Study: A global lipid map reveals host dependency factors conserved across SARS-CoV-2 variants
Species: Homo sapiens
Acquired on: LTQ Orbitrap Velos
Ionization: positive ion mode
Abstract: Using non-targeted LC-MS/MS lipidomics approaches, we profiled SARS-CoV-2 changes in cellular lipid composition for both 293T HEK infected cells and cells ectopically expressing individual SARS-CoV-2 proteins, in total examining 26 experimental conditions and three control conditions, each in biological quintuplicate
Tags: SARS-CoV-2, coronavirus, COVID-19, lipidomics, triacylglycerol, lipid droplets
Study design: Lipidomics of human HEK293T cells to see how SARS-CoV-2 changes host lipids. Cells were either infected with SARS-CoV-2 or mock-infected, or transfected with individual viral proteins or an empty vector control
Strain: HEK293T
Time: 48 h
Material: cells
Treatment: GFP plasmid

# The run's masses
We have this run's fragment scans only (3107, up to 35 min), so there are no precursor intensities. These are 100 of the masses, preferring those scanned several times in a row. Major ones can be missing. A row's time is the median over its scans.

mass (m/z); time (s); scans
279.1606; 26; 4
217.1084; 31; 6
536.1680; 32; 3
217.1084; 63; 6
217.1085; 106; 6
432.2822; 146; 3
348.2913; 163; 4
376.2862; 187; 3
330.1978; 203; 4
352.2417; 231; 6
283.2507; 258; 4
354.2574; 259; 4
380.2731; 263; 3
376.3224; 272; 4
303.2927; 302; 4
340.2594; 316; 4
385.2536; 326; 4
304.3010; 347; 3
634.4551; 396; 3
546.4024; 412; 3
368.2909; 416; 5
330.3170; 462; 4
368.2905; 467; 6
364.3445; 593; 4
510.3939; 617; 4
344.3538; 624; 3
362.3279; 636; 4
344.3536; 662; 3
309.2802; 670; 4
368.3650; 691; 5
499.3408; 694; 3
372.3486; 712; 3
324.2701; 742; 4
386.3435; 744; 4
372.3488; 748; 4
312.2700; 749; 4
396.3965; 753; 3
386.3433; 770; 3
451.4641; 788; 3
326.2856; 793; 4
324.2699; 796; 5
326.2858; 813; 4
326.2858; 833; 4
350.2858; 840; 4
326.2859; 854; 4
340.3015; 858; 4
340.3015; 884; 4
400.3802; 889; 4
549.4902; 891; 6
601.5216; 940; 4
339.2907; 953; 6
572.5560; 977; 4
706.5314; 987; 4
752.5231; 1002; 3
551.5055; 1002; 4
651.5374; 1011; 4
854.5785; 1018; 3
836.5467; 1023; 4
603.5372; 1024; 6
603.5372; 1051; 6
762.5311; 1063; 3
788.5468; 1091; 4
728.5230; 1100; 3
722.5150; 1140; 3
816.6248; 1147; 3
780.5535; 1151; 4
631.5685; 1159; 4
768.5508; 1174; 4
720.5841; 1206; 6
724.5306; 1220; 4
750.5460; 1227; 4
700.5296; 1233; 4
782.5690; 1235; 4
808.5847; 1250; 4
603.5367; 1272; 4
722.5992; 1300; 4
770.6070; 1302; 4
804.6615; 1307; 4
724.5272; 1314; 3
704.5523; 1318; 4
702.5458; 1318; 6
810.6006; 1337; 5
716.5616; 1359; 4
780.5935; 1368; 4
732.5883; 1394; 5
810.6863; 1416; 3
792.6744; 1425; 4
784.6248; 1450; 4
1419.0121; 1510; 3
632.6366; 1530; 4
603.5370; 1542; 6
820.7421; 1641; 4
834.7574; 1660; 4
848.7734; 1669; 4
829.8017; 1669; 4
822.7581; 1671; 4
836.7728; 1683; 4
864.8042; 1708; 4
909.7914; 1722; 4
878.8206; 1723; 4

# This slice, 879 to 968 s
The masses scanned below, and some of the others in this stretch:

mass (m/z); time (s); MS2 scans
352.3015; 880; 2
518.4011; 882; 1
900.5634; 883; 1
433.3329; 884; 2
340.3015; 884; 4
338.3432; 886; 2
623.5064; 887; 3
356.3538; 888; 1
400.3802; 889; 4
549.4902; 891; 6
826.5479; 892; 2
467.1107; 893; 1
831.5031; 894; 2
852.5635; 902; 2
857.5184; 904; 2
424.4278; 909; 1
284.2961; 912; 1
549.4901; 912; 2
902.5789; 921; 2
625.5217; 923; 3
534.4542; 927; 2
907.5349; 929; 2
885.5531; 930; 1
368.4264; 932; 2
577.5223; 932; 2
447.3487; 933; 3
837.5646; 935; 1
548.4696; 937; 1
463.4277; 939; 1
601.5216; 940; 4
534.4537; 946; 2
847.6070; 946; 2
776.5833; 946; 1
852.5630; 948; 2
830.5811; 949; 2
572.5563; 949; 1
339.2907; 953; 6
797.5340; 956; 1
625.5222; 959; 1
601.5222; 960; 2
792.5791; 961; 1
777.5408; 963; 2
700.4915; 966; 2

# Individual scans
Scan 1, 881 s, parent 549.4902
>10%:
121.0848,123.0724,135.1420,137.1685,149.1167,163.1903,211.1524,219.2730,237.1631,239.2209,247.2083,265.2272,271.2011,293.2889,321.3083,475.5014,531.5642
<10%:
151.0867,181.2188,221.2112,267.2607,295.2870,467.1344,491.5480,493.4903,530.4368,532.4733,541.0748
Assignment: Tentative composition C35H65O4+. A better scan would help confirm this. Much of the strong signal is not assigned to this ion.

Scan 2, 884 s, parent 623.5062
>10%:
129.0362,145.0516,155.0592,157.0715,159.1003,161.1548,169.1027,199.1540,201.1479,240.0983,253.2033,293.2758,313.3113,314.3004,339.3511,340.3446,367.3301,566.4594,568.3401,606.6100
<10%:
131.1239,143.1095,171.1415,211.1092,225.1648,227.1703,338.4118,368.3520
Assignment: The ion is C41H67O4+. A better scan would help confirm this. Much of the strong signal is not assigned to this ion.

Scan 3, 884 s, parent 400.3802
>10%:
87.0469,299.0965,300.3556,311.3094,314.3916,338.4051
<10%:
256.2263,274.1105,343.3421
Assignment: Tentative composition C24H50NO3+.

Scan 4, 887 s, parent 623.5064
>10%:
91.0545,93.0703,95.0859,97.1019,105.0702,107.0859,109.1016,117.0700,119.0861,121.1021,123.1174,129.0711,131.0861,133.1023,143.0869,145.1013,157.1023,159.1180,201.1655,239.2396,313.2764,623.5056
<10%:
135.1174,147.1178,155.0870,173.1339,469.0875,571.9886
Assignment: Likely formula C41H68O5 ([M+H-H2O]+, ion C41H67O4+). Confidence 0.94. Class: Glycerolipids.
Assigned peaks:
- 623.5056 precursor
- 201.1655 C15H21+
- 173.1339 C13H17+
- 159.1180 C12H15+
- 157.1023 C12H13+
- 155.0870 C12H11+
- 147.1178 C11H15+
- 145.1013 C11H13+
- 143.0869 C11H11+
- 135.1174 C10H15+
- 133.1023 C10H13+
- 131.0861 C10H11+
- 129.0711 C10H9+
- 123.1174 C9H15+
- 121.1021 C9H13+
- 119.0861 C9H11+
- 117.0700 C9H9+
- 109.1016 C8H13+
- 107.0859 C8H11+
- 105.0702 C8H9+
- 97.1019 C7H13+
- 95.0859 C7H11+
- 93.0703 C7H9+
- 91.0545 C7H7+

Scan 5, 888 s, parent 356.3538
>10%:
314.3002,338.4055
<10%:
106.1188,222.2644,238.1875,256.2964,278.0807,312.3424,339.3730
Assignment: The ion is C22H46NO2+. Much of the strong signal is not assigned to this ion.

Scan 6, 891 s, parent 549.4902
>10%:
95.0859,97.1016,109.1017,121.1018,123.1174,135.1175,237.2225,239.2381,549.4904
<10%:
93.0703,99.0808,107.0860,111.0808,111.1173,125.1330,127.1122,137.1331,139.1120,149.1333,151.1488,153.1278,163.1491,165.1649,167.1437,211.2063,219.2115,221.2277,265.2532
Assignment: Likely formula C35H66O5 ([M+H-H2O]+, ion C35H65O4+). Confidence 0.92. Class: Glycerolipids.
Assigned peaks:
- 549.4904 precursor
- 265.2532 C18H33O+
- 239.2381 C16H31O+
- 237.2225 C16H29O+
- 221.2277 C16H29+
- 219.2115 C16H27+
- 211.2063 C14H27O+
- 163.1491 C12H19+
- 153.1278 C10H17O+
- 151.1488 C11H19+
- 149.1333 C11H17+
- 137.1331 C10H17+
- 135.1175 C10H15+
- 125.1330 C9H17+
- 123.1174 C9H15+
- 121.1018 C9H13+
- 111.1173 C8H15+
- 109.1017 C8H13+
- 107.0860 C8H11+
- 97.1016 C7H13+
- 95.0859 C7H11+
- 93.0703 C7H9+

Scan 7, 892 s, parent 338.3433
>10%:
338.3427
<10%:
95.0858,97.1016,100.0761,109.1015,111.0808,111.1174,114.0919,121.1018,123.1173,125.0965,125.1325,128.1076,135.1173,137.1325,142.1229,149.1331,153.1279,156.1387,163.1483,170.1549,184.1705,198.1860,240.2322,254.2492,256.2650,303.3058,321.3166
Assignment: Likely formula C22H43NO ([M+H]+, ion C22H44NO+). Confidence 0.96. Class: Fatty Acyls.
Assigned peaks:
- 338.3427 precursor
- 321.3166 C22H41O+ (NH3 lost)
- 303.3058 C22H39+ (H2O + NH3 lost)
- 256.2650 C16H34NO+ (C6H10 lost)
- 254.2492 C16H32NO+ (C6H12 lost)
- 198.1860 C12H24NO+
- 184.1705 C11H22NO+
- 170.1549 C10H20NO+
- 163.1483 C12H19+
- 156.1387 C9H18NO+
- 153.1279 C10H17O+
- 149.1331 C11H17+
- 142.1229 C8H16NO+
- 137.1325 C10H17+
- 135.1173 C10H15+
- 128.1076 C7H14NO+
- 125.1325 C9H17+
- 125.0965 C8H13O+
- 123.1173 C9H15+
- 121.1018 C9H13+
- 114.0919 C6H12NO+
- 111.1174 C8H15+
- 111.0808 C7H11O+
- 109.1015 C8H13+
- 100.0761 C5H10NO+
- 97.1016 C7H13+
- 95.0858 C7H11+

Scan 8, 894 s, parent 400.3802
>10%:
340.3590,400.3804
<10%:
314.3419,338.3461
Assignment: The ion is C24H50NO3+. Confidence 0.99.
Assigned peaks:
- 400.3804 precursor
- 340.3590 C22H46NO+ (C2H4O2 lost)

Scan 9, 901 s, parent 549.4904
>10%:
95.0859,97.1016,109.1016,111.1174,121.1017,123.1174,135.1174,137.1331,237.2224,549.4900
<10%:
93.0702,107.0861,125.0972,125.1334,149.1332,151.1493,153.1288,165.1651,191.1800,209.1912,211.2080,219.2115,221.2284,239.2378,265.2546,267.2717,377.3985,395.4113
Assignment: The ion is C35H65O4+. Confidence 0.99. Class: Glycerolipids.
Assigned peaks:
- 549.4900 precursor
- 265.2546 C18H33O+
- 239.2378 C16H31O+
- 237.2224 C16H29O+
- 219.2115 C16H27+
- 209.1912 C14H25O+
- 191.1800 C14H23+
- 165.1651 C12H21+
- 153.1288 C10H17O+
- 151.1493 C11H19+
- 149.1332 C11H17+
- 137.1331 C10H17+
- 135.1174 C10H15+
- 125.1334 C9H17+
- 125.0972 C8H13O+
- 123.1174 C9H15+
- 121.1017 C9H13+
- 111.1174 C8H15+
- 109.1016 C8H13+
- 107.0861 C8H11+
- 97.1016 C7H13+
- 95.0859 C7H11+
- 93.0702 C7H9+

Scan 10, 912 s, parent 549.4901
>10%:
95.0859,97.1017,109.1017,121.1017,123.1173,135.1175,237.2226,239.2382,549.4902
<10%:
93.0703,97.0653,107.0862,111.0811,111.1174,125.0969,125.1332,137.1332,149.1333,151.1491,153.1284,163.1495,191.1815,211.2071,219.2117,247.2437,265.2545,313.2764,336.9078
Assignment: The ion is C35H65O4+. Confidence 0.99. Class: Glycerolipids.
Assigned peaks:
- 549.4902 precursor
- 265.2545 C18H33O+
- 247.2437 C18H31+
- 239.2382 C16H31O+
- 237.2226 C16H29O+
- 219.2117 C16H27+
- 211.2071 C14H27O+
- 163.1495 C12H19+
- 153.1284 C10H17O+
- 151.1491 C11H19+
- 149.1333 C11H17+
- 137.1332 C10H17+
- 135.1175 C10H15+
- 125.1332 C9H17+
- 125.0969 C8H13O+
- 123.1173 C9H15+
- 121.1017 C9H13+
- 111.1174 C8H15+
- 111.0811 C7H11O+
- 109.1017 C8H13+
- 107.0862 C8H11+
- 97.1017 C7H13+
- 97.0653 C6H9O+
- 95.0859 C7H11+
- 93.0703 C7H9+

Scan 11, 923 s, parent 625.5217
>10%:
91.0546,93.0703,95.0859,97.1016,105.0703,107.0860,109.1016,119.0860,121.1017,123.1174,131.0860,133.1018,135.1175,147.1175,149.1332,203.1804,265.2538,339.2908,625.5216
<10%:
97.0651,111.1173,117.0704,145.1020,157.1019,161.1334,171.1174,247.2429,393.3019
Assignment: Likely formula C41H70O5 ([M+H-H2O]+, ion C41H69O4+). Confidence 0.98. Class: Glycerolipids.
Assigned peaks:
- 625.5216 precursor
- 393.3019 C24H41O4+
- 339.2908 C21H39O3+
- 265.2538 C18H33O+
- 247.2429 C18H31+
- 203.1804 C15H23+
- 171.1174 C13H15+
- 161.1334 C12H17+
- 157.1019 C12H13+
- 149.1332 C11H17+
- 147.1175 C11H15+
- 145.1020 C11H13+
- 135.1175 C10H15+
- 133.1018 C10H13+
- 131.0860 C10H11+
- 123.1174 C9H15+
- 121.1017 C9H13+
- 119.0860 C9H11+
- 117.0704 C9H9+
- 111.1173 C8H15+
- 109.1016 C8H13+
- 107.0860 C8H11+
- 105.0703 C8H9+
- 97.1016 C7H13+
- 97.0651 C6H9O+
- 95.0859 C7H11+
- 93.0703 C7H9+
- 91.0546 C7H7+

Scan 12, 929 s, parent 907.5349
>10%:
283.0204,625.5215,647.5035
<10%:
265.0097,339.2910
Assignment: Likely formula C47H81O13P ([M+Na]+, ion C47H81NaO13P+). Confidence 0.98. Class: Glycerophospholipids.
Assigned peaks:
- 339.2910 C21H39O3+
- 283.0204 C6H13NaO9P+
- 265.0097 C6H11NaO8P+

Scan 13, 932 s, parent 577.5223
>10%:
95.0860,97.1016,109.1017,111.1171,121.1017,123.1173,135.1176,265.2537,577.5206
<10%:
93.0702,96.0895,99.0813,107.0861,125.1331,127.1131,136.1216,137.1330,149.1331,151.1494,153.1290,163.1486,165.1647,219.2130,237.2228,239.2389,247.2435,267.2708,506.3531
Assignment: The ion is C37H69O4+. Confidence 1.00. Class: Glycerolipids.
Assigned peaks:
- 577.5206 precursor
- 265.2537 C18H33O+
- 247.2435 C18H31+
- 239.2389 C16H31O+
- 237.2228 C16H29O+
- 165.1647 C12H21+
- 163.1486 C12H19+
- 153.1290 C10H17O+
- 151.1494 C11H19+
- 149.1331 C11H17+
- 137.1330 C10H17+
- 135.1176 C10H15+
- 127.1131 C8H15O+
- 125.1331 C9H17+
- 123.1173 C9H15+
- 121.1017 C9H13+
- 111.1171 C8H15+
- 109.1017 C8H13+
- 107.0861 C8H11+
- 99.0813 C6H11O+
- 97.1016 C7H13+
- 95.0860 C7H11+
- 93.0702 C7H9+

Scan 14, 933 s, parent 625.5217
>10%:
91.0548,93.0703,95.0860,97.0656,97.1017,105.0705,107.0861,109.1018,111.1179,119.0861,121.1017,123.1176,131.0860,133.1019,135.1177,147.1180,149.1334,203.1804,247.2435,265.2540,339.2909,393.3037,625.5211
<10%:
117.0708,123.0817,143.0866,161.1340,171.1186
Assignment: Likely formula C41H70O5 ([M+H-H2O]+, ion C41H69O4+). Confidence 0.98. Class: Glycerolipids.
Assigned peaks:
- 625.5211 precursor
- 339.2909 C21H39O3+
- 265.2540 C18H33O+
- 247.2435 C18H31+
- 203.1804 C15H23+
- 171.1186 C13H15+
- 161.1340 C12H17+
- 149.1334 C11H17+
- 147.1180 C11H15+
- 143.0866 C11H11+
- 135.1177 C10H15+
- 133.1019 C10H13+
- 131.0860 C10H11+
- 123.1176 C9H15+
- 123.0817 C8H11O+
- 121.1017 C9H13+
- 119.0861 C9H11+
- 117.0708 C9H9+
- 111.1179 C8H15+
- 109.1018 C8H13+
- 107.0861 C8H11+
- 105.0705 C8H9+
- 97.1017 C7H13+
- 97.0656 C6H9O+
- 95.0860 C7H11+
- 93.0703 C7H9+
- 91.0548 C7H7+

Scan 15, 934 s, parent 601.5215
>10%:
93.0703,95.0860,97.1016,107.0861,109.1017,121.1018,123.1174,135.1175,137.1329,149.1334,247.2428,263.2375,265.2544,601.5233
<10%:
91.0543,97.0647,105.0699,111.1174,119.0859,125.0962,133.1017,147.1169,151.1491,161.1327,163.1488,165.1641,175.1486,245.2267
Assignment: Likely formula C39H70O5 ([M+H-H2O]+, ion C39H69O4+). Confidence 0.92. Class: Glycerolipids.
Assigned peaks:
- 601.5233 precursor
- 265.2544 C18H33O+
- 263.2375 C18H31O+
- 247.2428 C18H31+
- 245.2267 C18H29+
- 175.1486 C13H19+
- 165.1641 C12H21+
- 163.1488 C12H19+
- 161.1327 C12H17+
- 151.1491 C11H19+
- 149.1334 C11H17+
- 147.1169 C11H15+
- 137.1329 C10H17+
- 135.1175 C10H15+
- 133.1017 C10H13+
- 125.0962 C8H13O+
- 123.1174 C9H15+
- 121.1018 C9H13+
- 119.0859 C9H11+
- 111.1174 C8H15+
- 109.1017 C8H13+
- 107.0861 C8H11+
- 105.0699 C8H9+
- 97.1016 C7H13+
- 97.0647 C6H9O+
- 95.0860 C7H11+
- 93.0703 C7H9+
- 91.0543 C7H7+

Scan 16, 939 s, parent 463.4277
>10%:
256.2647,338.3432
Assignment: Likely formula C29H54N2O2 ([M+H]+, ion C29H55N2O2+). Confidence 0.71. Class: Fatty Acyls.
Assigned peaks:
- 338.3432 C22H44NO+
- 256.2647 C16H34NO+
Structure candidates for C29H54N2O2 [M+H]+, most likely first:
- 0.13 N-cyclohexyl-N-(cyclohexylcarbamoyl)hexadecanamide, CCCCCCCCCCCCCCCC(=O)N(C(=O)NC1CCCCC1)C1CCCCC1
- 0.87 not listed

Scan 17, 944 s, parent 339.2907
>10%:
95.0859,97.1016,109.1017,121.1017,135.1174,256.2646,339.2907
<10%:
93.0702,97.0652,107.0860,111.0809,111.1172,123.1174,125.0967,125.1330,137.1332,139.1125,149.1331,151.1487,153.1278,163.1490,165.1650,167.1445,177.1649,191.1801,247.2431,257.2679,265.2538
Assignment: The ion is C21H39O3+. Confidence 1.00.
Assigned peaks:
- 339.2907 precursor
- 265.2538 C18H33O+ (C3H6O2 lost)
- 247.2431 C18H31+ (C3H8O3 lost)
- 191.1801 C14H23+
- 177.1649 C13H21+
- 167.1445 C11H19O+
- 165.1650 C12H21+
- 163.1490 C12H19+
- 153.1278 C10H17O+
- 151.1487 C11H19+
- 149.1331 C11H17+
- 139.1125 C9H15O+
- 137.1332 C10H17+
- 135.1174 C10H15+
- 125.1330 C9H17+
- 125.0967 C8H13O+
- 123.1174 C9H15+
- 121.1017 C9H13+
- 111.1172 C8H15+
- 111.0809 C7H11O+
- 109.1017 C8H13+
- 107.0860 C8H11+
- 97.1016 C7H13+
- 97.0652 C6H9O+
- 95.0859 C7H11+
- 93.0702 C7H9+

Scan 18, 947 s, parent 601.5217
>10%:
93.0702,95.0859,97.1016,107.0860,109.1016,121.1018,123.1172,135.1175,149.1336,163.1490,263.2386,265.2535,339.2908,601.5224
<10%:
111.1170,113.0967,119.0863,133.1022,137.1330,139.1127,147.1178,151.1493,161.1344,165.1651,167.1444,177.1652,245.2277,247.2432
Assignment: Likely formula C39H70O5 ([M+H-H2O]+, ion C39H69O4+). Confidence 0.92. Class: Glycerolipids.
Assigned peaks:
- 601.5224 precursor
- 339.2908 C21H39O3+
- 265.2535 C18H33O+
- 263.2386 C18H31O+
- 247.2432 C18H31+
- 245.2277 C18H29+
- 177.1652 C13H21+
- 167.1444 C11H19O+
- 165.1651 C12H21+
- 163.1490 C12H19+
- 151.1493 C11H19+
- 149.1336 C11H17+
- 147.1178 C11H15+
- 139.1127 C9H15O+
- 137.1330 C10H17+
- 135.1175 C10H15+
- 133.1022 C10H13+
- 123.1172 C9H15+
- 121.1018 C9H13+
- 119.0863 C9H11+
- 113.0967 C7H13O+
- 111.1170 C8H15+
- 109.1016 C8H13+
- 107.0860 C8H11+
- 97.1016 C7H13+
- 95.0859 C7H11+
- 93.0702 C7H9+

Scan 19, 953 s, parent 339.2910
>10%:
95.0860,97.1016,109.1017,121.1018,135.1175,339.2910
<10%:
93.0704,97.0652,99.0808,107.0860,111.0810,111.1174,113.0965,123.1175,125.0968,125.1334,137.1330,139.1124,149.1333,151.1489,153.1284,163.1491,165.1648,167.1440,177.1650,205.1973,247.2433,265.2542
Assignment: The ion is C21H39O3+. Confidence 1.00.
Assigned peaks:
- 339.2910 precursor
- 265.2542 C18H33O+ (C3H6O2 lost)
- 247.2433 C18H31+ (C3H8O3 lost)
- 177.1650 C13H21+
- 167.1440 C11H19O+
- 165.1648 C12H21+
- 163.1491 C12H19+
- 153.1284 C10H17O+
- 151.1489 C11H19+
- 149.1333 C11H17+
- 139.1124 C9H15O+
- 137.1330 C10H17+
- 135.1175 C10H15+
- 125.1334 C9H17+
- 125.0968 C8H13O+
- 123.1175 C9H15+
- 121.1018 C9H13+
- 113.0965 C7H13O+
- 111.1174 C8H15+
- 111.0810 C7H11O+
- 109.1017 C8H13+
- 107.0860 C8H11+
- 99.0808 C6H11O+
- 97.1016 C7H13+
- 97.0652 C6H9O+
- 95.0860 C7H11+
- 93.0704 C7H9+

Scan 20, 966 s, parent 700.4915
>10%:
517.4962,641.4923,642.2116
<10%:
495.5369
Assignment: The ion is C36H72NNaO8P+. Confidence 0.96. Class: Glycerophospholipids.
Assigned peaks:
- 641.4923 C35H71NaO6P+ (CHNO2 lost)
- 517.4962 C33H66NaO2+

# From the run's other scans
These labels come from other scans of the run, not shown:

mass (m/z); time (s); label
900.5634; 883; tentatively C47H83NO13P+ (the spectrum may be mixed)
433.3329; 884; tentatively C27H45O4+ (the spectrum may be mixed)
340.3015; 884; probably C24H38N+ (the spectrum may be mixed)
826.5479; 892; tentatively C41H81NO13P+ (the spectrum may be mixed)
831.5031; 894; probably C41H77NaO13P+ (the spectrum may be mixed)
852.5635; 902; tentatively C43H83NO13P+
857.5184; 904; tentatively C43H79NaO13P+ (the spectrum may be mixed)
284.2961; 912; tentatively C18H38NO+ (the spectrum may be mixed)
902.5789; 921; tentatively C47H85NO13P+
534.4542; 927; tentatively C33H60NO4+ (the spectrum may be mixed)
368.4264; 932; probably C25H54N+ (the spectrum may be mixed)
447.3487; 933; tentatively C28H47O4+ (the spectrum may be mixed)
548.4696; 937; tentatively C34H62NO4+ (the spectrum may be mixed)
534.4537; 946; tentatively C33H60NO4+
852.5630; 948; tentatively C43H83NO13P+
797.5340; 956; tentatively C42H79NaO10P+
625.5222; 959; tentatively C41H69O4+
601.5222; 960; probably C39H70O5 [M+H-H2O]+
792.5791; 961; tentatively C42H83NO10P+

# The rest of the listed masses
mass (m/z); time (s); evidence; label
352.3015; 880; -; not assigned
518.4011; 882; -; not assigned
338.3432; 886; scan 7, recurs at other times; probably C22H43NO [M+H]+ (perhaps background, or a peak's tail)
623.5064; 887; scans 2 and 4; probably C41H68O5 [M+H-H2O]+
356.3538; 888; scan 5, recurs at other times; probably C22H46NO2+ (the spectrum may be mixed) (perhaps background, or a peak's tail)
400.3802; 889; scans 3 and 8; tentatively C24H50NO3+
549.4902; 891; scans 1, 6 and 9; probably C35H66O5 [M+H-H2O]+
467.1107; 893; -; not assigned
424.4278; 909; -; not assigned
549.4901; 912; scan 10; C35H65O4+
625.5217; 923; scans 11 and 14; probably C41H70O5 [M+H-H2O]+
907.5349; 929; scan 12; probably C47H81O13P [M+Na]+
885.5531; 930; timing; probably [M+H]+ of the molecule that gives 907.5349 (C47H81O13P)
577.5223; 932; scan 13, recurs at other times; C37H69O4+ (perhaps background, or a peak's tail)
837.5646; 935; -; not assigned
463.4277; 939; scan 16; probably C29H54N2O2 [M+H]+
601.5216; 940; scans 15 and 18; probably C39H70O5 [M+H-H2O]+
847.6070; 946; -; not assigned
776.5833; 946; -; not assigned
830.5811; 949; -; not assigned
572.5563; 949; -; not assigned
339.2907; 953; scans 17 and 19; C21H39O3+
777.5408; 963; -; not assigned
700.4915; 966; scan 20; C36H72NNaO8P+

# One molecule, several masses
- At 929 s, 2 masses probably come from one molecule, C47H81O13P: 907.5349 [M+Na]+ and 885.5531 [M+H]+.